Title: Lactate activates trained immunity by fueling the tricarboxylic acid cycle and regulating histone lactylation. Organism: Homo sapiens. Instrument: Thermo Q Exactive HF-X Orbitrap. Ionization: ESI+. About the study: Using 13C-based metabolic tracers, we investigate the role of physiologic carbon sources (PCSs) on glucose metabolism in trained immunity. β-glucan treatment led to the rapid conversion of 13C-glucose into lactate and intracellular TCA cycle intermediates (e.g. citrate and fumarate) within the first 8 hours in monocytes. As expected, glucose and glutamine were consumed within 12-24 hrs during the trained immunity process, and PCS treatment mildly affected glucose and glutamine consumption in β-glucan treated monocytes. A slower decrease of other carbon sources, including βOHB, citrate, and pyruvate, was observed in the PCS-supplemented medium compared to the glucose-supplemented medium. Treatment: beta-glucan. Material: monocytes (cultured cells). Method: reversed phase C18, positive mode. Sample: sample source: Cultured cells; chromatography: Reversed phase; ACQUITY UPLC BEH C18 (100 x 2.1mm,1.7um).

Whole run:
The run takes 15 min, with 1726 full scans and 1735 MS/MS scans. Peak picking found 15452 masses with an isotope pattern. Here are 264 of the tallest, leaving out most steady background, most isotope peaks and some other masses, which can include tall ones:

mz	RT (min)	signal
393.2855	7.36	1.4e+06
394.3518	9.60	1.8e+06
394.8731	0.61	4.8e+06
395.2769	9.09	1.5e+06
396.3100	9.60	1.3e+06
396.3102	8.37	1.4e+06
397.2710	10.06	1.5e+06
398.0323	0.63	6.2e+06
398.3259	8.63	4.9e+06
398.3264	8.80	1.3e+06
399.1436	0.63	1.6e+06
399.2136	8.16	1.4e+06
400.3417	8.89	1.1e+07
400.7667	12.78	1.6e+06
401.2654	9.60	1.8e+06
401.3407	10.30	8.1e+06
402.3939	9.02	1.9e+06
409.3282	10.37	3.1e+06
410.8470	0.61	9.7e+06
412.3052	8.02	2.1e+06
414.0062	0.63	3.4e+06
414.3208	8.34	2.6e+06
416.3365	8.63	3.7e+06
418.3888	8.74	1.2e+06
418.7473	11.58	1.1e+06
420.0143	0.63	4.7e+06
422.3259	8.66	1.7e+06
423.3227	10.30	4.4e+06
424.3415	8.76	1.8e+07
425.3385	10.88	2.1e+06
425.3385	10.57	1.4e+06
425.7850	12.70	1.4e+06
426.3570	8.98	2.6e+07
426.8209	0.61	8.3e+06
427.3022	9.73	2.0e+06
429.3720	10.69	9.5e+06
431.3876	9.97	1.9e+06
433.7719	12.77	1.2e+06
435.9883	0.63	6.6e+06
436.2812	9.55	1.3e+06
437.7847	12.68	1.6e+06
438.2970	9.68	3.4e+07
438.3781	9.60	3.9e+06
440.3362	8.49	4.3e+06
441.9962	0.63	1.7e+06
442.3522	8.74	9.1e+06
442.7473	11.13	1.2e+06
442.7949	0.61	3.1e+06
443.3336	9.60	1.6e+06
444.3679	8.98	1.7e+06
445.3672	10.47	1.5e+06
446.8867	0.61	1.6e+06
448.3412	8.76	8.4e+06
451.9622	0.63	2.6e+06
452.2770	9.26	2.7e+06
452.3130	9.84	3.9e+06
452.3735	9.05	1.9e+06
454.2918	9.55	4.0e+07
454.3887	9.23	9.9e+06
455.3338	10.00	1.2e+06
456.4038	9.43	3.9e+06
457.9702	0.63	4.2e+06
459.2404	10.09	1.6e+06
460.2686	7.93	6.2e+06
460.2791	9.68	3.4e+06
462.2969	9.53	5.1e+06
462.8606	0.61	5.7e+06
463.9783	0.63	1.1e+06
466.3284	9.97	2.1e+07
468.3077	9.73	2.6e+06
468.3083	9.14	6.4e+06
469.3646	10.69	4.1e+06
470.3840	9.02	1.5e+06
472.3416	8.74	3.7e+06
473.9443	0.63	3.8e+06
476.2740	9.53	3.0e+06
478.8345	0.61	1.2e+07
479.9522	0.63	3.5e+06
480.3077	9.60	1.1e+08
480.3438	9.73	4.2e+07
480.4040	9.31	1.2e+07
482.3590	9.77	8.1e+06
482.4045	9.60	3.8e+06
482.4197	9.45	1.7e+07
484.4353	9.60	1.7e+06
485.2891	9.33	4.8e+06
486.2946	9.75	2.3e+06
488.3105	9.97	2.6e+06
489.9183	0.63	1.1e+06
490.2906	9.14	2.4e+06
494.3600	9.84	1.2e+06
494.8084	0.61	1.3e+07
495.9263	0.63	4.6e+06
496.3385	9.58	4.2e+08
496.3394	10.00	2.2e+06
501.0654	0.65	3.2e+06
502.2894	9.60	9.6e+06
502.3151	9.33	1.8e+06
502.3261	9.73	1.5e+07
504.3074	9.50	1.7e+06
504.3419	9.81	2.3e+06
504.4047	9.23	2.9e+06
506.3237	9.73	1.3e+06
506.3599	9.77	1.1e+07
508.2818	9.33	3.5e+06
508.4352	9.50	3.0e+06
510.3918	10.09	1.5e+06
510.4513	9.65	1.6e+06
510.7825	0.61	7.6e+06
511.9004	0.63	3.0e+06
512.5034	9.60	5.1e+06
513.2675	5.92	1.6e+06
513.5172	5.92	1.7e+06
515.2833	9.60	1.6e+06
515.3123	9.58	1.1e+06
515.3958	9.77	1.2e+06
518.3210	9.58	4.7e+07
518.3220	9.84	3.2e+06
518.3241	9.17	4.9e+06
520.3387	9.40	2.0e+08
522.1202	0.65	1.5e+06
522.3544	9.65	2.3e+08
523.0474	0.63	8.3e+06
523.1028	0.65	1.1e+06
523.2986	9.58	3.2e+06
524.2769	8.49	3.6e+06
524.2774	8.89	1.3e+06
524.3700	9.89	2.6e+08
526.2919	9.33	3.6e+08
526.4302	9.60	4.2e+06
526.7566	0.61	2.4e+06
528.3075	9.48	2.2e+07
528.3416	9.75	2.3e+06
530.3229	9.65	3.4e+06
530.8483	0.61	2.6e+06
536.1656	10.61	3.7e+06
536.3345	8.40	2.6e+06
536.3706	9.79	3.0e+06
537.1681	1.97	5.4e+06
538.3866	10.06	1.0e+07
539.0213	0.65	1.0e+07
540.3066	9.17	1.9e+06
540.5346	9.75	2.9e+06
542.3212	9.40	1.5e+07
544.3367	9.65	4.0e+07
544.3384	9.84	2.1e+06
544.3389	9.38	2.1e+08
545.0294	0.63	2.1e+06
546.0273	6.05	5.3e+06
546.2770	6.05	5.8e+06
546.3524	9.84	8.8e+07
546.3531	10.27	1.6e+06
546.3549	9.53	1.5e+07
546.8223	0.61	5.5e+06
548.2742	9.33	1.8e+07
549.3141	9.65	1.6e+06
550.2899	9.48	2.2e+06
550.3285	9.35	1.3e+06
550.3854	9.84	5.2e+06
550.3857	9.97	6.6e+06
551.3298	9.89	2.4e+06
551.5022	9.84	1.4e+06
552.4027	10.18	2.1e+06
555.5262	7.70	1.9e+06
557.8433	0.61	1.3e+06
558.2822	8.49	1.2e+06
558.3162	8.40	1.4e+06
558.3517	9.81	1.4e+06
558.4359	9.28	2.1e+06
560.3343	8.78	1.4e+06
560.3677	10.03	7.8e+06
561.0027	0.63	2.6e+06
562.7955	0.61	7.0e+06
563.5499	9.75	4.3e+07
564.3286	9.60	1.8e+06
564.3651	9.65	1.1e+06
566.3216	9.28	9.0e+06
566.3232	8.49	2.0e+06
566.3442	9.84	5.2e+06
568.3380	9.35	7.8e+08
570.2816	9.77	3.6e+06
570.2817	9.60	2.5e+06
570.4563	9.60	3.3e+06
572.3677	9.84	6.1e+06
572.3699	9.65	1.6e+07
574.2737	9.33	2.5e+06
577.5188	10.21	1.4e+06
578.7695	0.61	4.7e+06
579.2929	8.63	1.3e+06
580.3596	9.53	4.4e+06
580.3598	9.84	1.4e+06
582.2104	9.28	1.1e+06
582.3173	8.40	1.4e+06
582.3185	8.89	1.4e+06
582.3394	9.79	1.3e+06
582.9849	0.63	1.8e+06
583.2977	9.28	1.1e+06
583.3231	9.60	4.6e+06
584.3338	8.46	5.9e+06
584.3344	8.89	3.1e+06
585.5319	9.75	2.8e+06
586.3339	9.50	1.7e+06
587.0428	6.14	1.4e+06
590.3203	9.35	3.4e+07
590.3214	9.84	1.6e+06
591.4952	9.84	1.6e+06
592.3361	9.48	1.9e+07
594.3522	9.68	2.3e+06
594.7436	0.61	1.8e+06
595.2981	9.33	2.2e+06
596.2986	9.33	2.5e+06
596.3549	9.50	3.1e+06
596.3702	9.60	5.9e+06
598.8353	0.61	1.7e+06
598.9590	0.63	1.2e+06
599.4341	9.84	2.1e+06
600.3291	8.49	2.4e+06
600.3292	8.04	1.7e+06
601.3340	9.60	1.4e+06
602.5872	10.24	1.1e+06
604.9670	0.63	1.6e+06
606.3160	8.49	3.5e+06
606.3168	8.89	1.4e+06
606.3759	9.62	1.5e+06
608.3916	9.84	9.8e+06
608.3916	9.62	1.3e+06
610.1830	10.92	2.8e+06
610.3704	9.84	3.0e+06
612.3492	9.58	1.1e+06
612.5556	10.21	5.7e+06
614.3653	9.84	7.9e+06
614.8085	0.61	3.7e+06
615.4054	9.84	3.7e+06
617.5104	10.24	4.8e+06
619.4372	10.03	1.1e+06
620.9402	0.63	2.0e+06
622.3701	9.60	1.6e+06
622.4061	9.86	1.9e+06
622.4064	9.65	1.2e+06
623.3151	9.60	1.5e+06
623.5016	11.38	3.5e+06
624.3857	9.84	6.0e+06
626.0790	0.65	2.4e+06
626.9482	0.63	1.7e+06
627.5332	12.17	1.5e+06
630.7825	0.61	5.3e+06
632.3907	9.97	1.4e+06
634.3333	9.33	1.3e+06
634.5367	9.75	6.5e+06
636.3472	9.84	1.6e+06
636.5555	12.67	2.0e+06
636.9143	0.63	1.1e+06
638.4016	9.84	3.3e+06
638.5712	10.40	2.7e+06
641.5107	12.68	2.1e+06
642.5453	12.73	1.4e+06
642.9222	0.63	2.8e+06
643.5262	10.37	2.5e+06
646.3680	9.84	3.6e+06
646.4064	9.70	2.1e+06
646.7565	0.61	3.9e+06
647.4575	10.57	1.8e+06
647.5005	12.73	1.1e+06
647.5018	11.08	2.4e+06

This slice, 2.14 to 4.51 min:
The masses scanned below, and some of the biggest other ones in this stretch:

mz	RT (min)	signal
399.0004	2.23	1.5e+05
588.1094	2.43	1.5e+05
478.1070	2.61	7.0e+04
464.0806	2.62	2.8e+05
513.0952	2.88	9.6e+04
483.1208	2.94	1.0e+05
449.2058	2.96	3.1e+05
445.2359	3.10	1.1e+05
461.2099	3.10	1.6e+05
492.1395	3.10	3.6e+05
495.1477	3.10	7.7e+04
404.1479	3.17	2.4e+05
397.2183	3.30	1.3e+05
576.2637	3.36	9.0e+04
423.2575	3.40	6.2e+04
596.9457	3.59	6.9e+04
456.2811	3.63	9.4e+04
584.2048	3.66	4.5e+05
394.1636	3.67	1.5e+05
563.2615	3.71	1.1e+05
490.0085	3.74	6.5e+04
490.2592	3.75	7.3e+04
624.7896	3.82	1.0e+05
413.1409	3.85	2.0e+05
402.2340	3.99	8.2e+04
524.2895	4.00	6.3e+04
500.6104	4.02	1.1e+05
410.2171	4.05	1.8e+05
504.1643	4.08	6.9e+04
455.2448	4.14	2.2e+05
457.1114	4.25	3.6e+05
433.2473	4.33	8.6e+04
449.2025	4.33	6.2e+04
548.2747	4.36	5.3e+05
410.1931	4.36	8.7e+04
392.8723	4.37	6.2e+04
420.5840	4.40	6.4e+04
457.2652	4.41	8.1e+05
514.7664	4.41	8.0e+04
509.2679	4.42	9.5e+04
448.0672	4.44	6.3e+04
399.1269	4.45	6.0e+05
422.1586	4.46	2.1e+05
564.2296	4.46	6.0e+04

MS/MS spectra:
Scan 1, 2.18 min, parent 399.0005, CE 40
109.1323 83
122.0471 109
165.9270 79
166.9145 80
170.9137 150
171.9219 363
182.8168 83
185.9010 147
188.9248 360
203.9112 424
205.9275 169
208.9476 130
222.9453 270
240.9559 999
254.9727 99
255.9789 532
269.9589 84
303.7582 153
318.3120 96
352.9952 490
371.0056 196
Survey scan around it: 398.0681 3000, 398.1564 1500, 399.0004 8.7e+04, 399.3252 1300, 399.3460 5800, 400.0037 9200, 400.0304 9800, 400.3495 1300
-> Likely inorganic or metal-containing ion.

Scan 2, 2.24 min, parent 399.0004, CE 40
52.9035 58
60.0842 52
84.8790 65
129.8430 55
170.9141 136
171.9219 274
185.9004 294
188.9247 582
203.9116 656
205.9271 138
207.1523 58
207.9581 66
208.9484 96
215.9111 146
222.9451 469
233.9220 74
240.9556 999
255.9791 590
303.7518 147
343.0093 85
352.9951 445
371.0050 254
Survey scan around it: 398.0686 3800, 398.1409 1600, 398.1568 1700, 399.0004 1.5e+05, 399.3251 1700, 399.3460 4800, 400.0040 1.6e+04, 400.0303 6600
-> Likely inorganic or metal-containing ion.

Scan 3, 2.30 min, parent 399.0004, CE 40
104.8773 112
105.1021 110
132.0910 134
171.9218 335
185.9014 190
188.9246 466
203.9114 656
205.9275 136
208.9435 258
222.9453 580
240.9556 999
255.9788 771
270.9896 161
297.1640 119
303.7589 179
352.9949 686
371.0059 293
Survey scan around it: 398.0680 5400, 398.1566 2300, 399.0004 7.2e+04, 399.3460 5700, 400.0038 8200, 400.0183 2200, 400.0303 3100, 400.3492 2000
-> Likely inorganic or metal-containing ion.

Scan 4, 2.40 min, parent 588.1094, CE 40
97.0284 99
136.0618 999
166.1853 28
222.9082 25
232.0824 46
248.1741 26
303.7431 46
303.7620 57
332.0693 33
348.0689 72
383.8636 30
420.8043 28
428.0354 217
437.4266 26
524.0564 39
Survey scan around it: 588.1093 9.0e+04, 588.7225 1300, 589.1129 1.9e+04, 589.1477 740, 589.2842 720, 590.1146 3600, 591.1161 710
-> [M+H]+ of C17H27N5O14P2; a weak lead is CCOC1OC(COP(=O)(O)OP(=O)(O)OCC2OC(n3cnc4c(N)ncnc43)C(O)C2O)C(O)C1O or something close to it. Likely class: Purine nucleotides.
Peak formulas, by exact mass:
  97.0284 = C5H5O2+
  136.0618 = C5H6N5+

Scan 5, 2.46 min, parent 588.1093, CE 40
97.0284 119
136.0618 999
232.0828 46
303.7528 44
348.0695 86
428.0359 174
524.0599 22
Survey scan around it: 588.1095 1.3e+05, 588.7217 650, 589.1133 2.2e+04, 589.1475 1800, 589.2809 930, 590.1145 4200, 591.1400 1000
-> [M+H]+ of C17H27N5O14P2; probably CCOC1OC(COP(=O)(O)OP(=O)(O)OCC2OC(n3cnc4c(N)ncnc43)C(O)C2O)C(O)C1O or a near isomer.
Peak formulas, by exact mass:
  97.0284 = C5H5O2+
  136.0618 = C5H6N5+
  232.0828 = C10H10N5O2+

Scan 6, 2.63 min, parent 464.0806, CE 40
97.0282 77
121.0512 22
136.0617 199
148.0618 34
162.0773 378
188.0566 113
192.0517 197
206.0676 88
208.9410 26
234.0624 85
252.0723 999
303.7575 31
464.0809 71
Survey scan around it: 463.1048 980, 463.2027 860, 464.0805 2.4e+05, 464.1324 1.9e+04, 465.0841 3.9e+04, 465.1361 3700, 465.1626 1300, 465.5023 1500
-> Putatively 2-[[9-[(2S,3S,4R,5R)-3,4-dihydroxy-5-(phosphonooxymethyl)oxolan-2-yl]purin-6-yl]amino]butanedioic acid (C14H18N5O11P, [M+H]+): O=C(O)CC(Nc1ncnc2c1ncn2C1OC(COP(=O)(O)O)C(O)C1O)C(=O)O.
Peak formulas, by exact mass:
  97.0282 = C5H5O2+
  136.0617 = C5H6N5+ protonated adenine
  162.0773 = C7H8N5+
  188.0566 = C8H6N5O+
  192.0517 = C7H6N5O2+
  206.0676 = C8H8N5O2+
  234.0624 = C9H8N5O3+
  464.0809 = C14H19N5O11P+ precursor

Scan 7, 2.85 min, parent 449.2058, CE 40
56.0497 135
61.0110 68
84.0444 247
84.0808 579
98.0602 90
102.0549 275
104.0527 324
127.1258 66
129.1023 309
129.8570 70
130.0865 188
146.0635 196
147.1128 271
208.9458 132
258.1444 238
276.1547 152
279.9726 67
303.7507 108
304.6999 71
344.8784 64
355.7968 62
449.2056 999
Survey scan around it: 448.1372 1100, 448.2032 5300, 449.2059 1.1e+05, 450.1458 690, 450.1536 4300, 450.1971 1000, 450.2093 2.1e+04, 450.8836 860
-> C18H33N4O7S+; most likely C18H32N4O7S as [M+H]+. No structure assigned.
Chance of each structure for C18H32N4O7S [M+H]+:
  0.21 CSCCC(NC(C)=O)C(=O)NC(CCC(=O)O)C(=O)NC(CCCCN)C(=O)O (in silico)
  0.79 something else
Peak formulas, by exact mass:
  56.0497 = C3H6N+
  61.0110 = C2H5S+
  84.0444 = C4H6NO+
  84.0808 = C5H10N+
  98.0602 = C5H8NO+
  102.0549 = C4H8NO2+
  104.0527 = C4H10NS+
  129.1023 = C6H13N2O+
  130.0865 = C6H12NO2+
  146.0635 = C6H12NOS+
  147.1128 = C6H15N2O2+
  258.1444 = C11H20N3O4+
  276.1547 = C11H22N3O5+
  449.2056 = C18H33N4O7S+ precursor

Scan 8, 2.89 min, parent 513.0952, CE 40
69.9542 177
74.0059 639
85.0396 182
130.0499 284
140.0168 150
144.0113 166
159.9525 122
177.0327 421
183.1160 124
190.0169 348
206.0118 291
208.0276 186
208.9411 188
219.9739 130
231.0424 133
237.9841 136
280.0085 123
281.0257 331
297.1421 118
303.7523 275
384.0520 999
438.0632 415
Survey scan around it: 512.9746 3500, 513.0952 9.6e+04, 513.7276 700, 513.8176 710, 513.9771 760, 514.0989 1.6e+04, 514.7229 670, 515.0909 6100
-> Neutral losses: C2H5NO2 to 438.0632, C5H7NO3 to 384.0520. Small ions: 130.0499 C5H8NO3+, 85.0396 C3H5N2O+. No confident formula. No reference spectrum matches.

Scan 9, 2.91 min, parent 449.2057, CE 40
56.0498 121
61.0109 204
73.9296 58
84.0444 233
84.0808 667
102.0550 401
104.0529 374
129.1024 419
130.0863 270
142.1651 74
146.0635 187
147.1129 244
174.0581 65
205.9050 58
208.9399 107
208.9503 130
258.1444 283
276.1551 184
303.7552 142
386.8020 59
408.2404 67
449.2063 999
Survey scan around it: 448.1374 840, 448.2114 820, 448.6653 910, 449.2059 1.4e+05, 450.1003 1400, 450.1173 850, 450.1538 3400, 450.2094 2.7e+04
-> C18H33N4O7S+; most likely C18H32N4O7S as [M+H]+. No structure assigned.
Chance of each structure for C18H32N4O7S [M+H]+:
  0.21 CSCCC(NC(C)=O)C(=O)NC(CCC(=O)O)C(=O)NC(CCCCN)C(=O)O (in silico)
  0.79 something else
Peak formulas, by exact mass:
  56.0498 = C3H6N+
  61.0109 = C2H5S+
  84.0444 = C4H6NO+
  84.0808 = C5H10N+
  102.0550 = C4H8NO2+
  104.0529 = C4H10NS+
  129.1024 = C6H13N2O+
  130.0863 = C6H12NO2+
  146.0635 = C6H12NOS+
  147.1129 = C6H15N2O2+
  174.0581 = C7H12NO2S+
  208.9503 = C3HN2O7S+
  258.1444 = C11H20N3O4+
  276.1551 = C11H22N3O5+
  449.2063 = C18H33N4O7S+ precursor

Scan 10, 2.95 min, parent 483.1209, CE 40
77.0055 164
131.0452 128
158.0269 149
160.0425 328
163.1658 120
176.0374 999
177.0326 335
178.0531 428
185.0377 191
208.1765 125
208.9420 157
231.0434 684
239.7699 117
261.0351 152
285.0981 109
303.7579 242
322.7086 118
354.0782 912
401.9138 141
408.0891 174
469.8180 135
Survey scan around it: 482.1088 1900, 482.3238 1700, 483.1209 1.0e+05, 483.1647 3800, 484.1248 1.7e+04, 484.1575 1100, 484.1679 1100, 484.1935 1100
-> Neutral losses: C2H5NO2 to 408.0891, C5H7NO3 to 354.0782. Formula candidates: C16H27N4O9S2+ 0.31. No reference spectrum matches.

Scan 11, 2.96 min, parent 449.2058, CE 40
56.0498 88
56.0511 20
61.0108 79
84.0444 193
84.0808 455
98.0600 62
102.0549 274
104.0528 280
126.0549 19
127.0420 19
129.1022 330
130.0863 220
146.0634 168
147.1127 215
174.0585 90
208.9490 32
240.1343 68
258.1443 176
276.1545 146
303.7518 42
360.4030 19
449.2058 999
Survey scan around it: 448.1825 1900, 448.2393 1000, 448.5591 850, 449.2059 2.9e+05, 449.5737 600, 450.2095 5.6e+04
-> C18H33N4O7S+; most likely C18H32N4O7S as [M+H]+. No structure assigned.
Chance of each structure for C18H32N4O7S [M+H]+:
  0.21 CSCCC(NC(C)=O)C(=O)NC(CCC(=O)O)C(=O)NC(CCCCN)C(=O)O (in silico)
  0.79 something else
Peak formulas, by exact mass:
  56.0498 = C3H6N+
  61.0108 = C2H5S+
  84.0444 = C4H6NO+
  84.0808 = C5H10N+
  98.0600 = C5H8NO+
  102.0549 = C4H8NO2+
  104.0528 = C4H10NS+
  126.0549 = C6H8NO2+
  129.1022 = C6H13N2O+
  130.0863 = C6H12NO2+
  146.0634 = C6H12NOS+
  147.1127 = C6H15N2O2+
  174.0585 = C7H12NO2S+
  208.9490 = C3HN2O7S+
  240.1343 = C11H18N3O3+
  258.1443 = C11H20N3O4+
  276.1545 = C11H22N3O5+
  449.2058 = C18H33N4O7S+ precursor

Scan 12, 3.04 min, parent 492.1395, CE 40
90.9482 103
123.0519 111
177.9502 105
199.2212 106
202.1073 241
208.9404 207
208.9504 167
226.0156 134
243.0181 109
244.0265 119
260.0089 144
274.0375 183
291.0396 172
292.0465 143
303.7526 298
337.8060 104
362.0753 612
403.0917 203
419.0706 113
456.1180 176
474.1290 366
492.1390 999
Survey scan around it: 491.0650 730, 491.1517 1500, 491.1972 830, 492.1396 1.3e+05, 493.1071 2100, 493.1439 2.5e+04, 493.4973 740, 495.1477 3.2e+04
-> Neutral losses: H2O to 474.1290, 2 H2O to 456.1180. No confident formula. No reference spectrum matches.

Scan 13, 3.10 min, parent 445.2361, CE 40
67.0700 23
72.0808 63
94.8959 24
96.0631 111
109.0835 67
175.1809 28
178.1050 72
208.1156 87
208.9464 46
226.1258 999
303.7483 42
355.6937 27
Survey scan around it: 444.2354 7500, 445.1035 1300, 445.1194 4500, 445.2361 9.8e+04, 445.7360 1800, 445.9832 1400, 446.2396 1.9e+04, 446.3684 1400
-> Formula candidates: C21H37N2O6S+ 0.51. The first would be C21H36N2O6S as [M+H]+. If C21H37N2O6S+: fragment formulas: 226.1258 C12H20NOS+, 208.1156 C12H18NS+, 72.0808 C4H10N+. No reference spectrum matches.

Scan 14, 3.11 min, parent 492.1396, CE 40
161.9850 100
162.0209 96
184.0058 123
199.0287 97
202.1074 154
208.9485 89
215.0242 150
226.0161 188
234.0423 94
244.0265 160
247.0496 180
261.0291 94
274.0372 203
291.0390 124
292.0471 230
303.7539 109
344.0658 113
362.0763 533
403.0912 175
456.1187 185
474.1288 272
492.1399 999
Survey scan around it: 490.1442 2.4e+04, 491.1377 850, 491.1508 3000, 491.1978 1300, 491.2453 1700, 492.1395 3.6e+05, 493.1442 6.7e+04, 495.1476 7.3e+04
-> Neutral losses: H2O to 474.1288, 2 H2O to 456.1187. No confident formula. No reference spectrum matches.

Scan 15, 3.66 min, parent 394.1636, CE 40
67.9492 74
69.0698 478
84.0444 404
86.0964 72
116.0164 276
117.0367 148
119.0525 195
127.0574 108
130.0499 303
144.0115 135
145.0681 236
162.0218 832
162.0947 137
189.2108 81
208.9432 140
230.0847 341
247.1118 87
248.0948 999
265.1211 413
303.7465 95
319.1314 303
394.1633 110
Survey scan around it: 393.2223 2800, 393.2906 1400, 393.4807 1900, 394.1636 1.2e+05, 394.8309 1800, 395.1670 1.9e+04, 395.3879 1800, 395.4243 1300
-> [M+H]+ of C15H27N3O7S; a weak lead is NC(CCC(=O)NC(CSCCCCCO)C(=O)NCC(=O)O)C(=O)O or something close to it.
Chance of each structure for C15H27N3O7S [M+H]+:
  0.11 NC(CCC(=O)NC(CSCCCCCO)C(=O)NCC(=O)O)C(=O)O
  0.06 CCCC(O)CSCC(NC(=O)CCC(N)C(=O)O)C(=O)NCC(=O)O
  0.83 something else
Peak formulas, by exact mass:
  69.0698 = C5H9+
  84.0444 = C4H6NO+
  86.0964 = C5H12N+
  116.0164 = C4H6NOS+
  117.0367 = C5H9OS+
  119.0525 = C5H11OS+
  127.0574 = C7H11S+
  130.0499 = C5H8NO3+
  144.0115 = C5H6NO2S+
  145.0681 = C7H13OS+
  162.0218 = C5H8NO3S+
  162.0947 = C7H16NOS+
  230.0847 = C10H16NO3S+
  247.1118 = C10H19N2O3S+
  248.0948 = C10H18NO4S+
  265.1211 = C10H21N2O4S+
  319.1314 = C13H23N2O5S+ (C2H5NO2 lost)
  394.1633 = C15H28N3O7S+ precursor

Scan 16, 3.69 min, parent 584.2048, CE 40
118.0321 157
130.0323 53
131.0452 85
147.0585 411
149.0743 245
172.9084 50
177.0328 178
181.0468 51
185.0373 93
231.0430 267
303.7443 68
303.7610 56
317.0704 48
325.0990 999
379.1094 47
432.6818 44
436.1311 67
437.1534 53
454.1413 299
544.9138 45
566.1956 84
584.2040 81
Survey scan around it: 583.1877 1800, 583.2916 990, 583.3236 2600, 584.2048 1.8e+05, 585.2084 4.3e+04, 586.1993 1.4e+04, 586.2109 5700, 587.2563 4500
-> C21H38N5O10S2+; most likely C21H37N5O10S2 as [M+H]+. No structure assigned.
Chance of each structure for C21H37N5O10S2 [M+H]+:
  0.23 CC(C)(CO)C(O)C(=O)NCCC(=O)NCCSSCC(NC(=O)CCC(N)C(=O)O)C(=O)NCC(=O)O (in silico)
  0.77 something else
Peak formulas, by exact mass:
  118.0321 = C4H8NOS+
  130.0323 = C5H8NOS+
  131.0452 = C4H7N2O3+
  147.0585 = C5H11N2OS+
  149.0743 = C5H13N2OS+
  181.0468 = C5H13N2OS2+
  185.0373 = C7H9N2O2S+
  317.0704 = C14H13N4O3S+
  454.1413 = C15H28N5O7S2+
  566.1956 = C21H36N5O9S2+ (H2O lost)
  584.2040 = C21H38N5O10S2+ precursor

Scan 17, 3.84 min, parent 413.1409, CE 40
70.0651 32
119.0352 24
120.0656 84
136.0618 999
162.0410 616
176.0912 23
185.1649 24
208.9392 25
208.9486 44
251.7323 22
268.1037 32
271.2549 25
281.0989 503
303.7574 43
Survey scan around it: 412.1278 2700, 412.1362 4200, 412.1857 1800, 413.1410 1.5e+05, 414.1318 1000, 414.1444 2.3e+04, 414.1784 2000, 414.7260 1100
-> Likely N6-Threonylcarbamoyladenosine, CC(O)C(NC(=O)Nc1ncnc2c1ncn2C1OC(CO)C(O)C1O)C(=O)O (C15H20N6O8, [M+H]+).
Chance of each structure for C15H20N6O8 [M+H]+:
  0.75 N6-Threonylcarbamoyladenosine, CC(O)C(NC(=O)Nc1ncnc2c1ncn2C1OC(CO)C(O)C1O)C(=O)O
  0.25 something else
Peak formulas, by exact mass:
  120.0656 = C4H10NO3+ from *NC(C(=O)O)C(C)O
  136.0618 = C5H6N5+ protonated adenine
  162.0410 = C6H4N5O+
  281.0989 = C10H13N6O4+ from *n1cnc2c(NC(=O)NC(C(=O)O)C(C)O)ncnc21

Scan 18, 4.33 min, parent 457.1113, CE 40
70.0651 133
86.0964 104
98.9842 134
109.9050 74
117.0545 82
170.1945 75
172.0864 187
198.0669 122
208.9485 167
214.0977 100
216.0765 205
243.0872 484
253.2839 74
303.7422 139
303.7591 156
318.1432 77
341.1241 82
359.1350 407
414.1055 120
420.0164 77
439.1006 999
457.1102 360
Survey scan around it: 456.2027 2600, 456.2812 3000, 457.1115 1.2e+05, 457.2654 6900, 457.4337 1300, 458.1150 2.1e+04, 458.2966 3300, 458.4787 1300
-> Likely flavin mononucleotide, Cc1cc2nc3c(O)nc(=O)nc-3n(CC(O)C(O)C(O)COP(=O)(O)O)c2cc1C (C17H21N4O9P, [M+H]+). Likely class: Pteridines and derivatives.
Chance of each structure for C17H21N4O9P [M+H]+:
  0.81 flavin mononucleotide, Cc1cc2nc3c(O)nc(=O)nc-3n(CC(O)C(O)C(O)COP(=O)(O)O)c2cc1C
  0.07 Cc1ccc2c(nc3c(=O)[nH]c(=O)nc-3n2CC(O)C(O)C(O)COP(=O)(O)O)c1C
  0.05 Cc1cc2nc3c(=O)[nH]c(=O)nc-3n(CC(O)C(OP(=O)(O)O)C(O)CO)c2cc1C
  0.03 Cc1cc2nc3c(=O)[nH]c(=O)nc-3n(CC(O)C(O)C(CO)OP(=O)(O)O)c2cc1C
  0.04 something else
Peak formulas, by exact mass:
  70.0651 = C4H8N+
  86.0964 = C5H12N+
  98.9842 = H4O4P+
  117.0545 = C5H9O3+
  172.0864 = C10H10N3+
  208.9485 = C4H2O8P+
  214.0977 = C12H12N3O+
  216.0765 = C11H10N3O2+
  359.1350 = C17H19N4O5+ from *CC(O)C(O)C(O)Cn1c2nc(=O)nc(O)c-2nc2cc(C)c(C)cc21
  414.1055 = C16H21N3O8P+ (HNCO lost)
  439.1006 = C17H20N4O8P+ (H2O lost)
  457.1102 = C17H22N4O9P+ precursor

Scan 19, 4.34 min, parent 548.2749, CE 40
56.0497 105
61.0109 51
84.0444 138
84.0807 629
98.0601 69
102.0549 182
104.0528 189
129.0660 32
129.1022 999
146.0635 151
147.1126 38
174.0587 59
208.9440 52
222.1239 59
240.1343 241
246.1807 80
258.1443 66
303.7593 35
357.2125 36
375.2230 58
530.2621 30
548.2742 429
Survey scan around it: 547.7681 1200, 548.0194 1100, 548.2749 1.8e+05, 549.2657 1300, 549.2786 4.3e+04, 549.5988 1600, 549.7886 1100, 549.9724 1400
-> Small ions: 129.1022 C6H13N2O+, 102.0549 C4H8NO2+, 98.0601 C5H8NO+, 84.0807 C5H10N+, 84.0444 C4H6NO+, 56.0497 C3H6N+. Commonly read as 84.0807 (lysine or pipecolate immonium), though other structures fit. Formula candidates: C23H42N5O8S+ 0.17. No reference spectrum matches.

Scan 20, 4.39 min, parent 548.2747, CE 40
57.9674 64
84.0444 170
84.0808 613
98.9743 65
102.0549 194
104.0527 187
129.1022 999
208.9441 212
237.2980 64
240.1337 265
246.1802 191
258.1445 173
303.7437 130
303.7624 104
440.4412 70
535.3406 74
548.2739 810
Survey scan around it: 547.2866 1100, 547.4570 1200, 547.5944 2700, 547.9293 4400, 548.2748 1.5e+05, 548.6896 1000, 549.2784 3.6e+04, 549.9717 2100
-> Small ions: 129.1022 C6H13N2O+, 102.0549 C4H8NO2+, 84.0808 C5H10N+, 84.0444 C4H6NO+. Commonly read as 84.0808 (lysine or pipecolate immonium), 84.0444 (glutamate or glutamine fragment), though other structures fit. No confident formula. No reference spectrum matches.

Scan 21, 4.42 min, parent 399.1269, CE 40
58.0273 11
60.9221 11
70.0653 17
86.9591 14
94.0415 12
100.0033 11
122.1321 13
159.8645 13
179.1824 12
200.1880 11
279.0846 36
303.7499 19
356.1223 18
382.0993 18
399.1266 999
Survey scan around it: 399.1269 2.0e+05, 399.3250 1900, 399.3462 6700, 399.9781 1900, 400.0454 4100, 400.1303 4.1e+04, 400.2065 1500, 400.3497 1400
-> Likely Riboflavin, Cc1cc2nc3c(=O)[nH]c(=O)nc-3n(CC(O)C(O)C(O)CO)c2cc1C (C17H20N4O6, [M+Na]+).
Chance of each structure for C17H20N4O6 [M+Na]+:
  0.78 Riboflavin, Cc1cc2nc3c(=O)[nH]c(=O)nc-3n(CC(O)C(O)C(O)CO)c2cc1C
  0.22 something else
Peak formulas, by exact mass:
  70.0653 = C4H8N+
  94.0415 = C6H6O+•
  100.0033 = C3H2NO3+
  356.1223 = C16H19N3NaO5+ (HNCO lost)
  382.0993 = C17H17N3NaO6+ (NH3 lost)
  399.1266 = C17H20N4NaO6+ precursor

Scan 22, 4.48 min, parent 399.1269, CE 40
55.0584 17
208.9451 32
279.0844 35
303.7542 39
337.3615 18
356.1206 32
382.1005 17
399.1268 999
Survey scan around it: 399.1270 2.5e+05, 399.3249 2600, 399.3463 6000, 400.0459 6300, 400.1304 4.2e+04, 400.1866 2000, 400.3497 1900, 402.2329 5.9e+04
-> Ion formula C17H20N4NaO6+; adduct and structure open.

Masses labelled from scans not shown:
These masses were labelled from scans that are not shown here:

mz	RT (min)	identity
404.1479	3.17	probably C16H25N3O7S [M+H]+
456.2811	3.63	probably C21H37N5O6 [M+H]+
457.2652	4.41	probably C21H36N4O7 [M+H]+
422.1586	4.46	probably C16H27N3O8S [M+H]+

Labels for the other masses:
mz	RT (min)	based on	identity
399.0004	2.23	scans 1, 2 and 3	probably an inorganic or metal-containing ion
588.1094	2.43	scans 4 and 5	likely CCOC1OC(COP(=O)(O)OP(=O)(O)OCC2OC(n3cnc4c(N)ncnc43)C(O)C2O)C(O)C1O or an isomer, C17H27N5O14P2 [M+H]+
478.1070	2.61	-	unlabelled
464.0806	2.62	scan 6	putatively 2-[[9-[(2S,3S,4R,5R)-3,4-dihydroxy-5-(phosphonooxymethyl)oxolan-2-yl]purin-6-yl]amino]butanedioic acid, C14H18N5O11P [M+H]+
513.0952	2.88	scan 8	unlabelled
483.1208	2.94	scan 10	unlabelled
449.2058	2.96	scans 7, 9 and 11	probably C18H32N4O7S [M+H]+
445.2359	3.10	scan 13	unlabelled
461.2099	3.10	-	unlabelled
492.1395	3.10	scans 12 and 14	unlabelled
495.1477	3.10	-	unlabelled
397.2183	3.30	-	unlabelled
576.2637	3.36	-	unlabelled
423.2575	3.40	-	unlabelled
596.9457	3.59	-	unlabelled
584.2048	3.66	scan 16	probably C21H37N5O10S2 [M+H]+
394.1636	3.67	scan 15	tentatively NC(CCC(=O)NC(CSCCCCCO)C(=O)NCC(=O)O)C(=O)O or an isomer, C15H27N3O7S [M+H]+
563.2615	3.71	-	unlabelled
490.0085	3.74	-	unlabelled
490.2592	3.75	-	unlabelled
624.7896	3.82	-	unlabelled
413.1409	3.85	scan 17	likely N6-Threonylcarbamoyladenosine, C15H20N6O8 [M+H]+
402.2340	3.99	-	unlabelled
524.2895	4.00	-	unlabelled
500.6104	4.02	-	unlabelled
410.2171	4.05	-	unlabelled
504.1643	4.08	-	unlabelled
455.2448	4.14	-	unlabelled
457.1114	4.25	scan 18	likely flavin mononucleotide, C17H21N4O9P [M+H]+
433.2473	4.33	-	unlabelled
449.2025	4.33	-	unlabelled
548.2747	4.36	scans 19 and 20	unlabelled
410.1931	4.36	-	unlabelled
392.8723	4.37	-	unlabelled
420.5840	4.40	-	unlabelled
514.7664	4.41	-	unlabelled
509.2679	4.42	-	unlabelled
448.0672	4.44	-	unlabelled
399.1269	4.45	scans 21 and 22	likely Riboflavin, C17H20N4O6 [M+Na]+
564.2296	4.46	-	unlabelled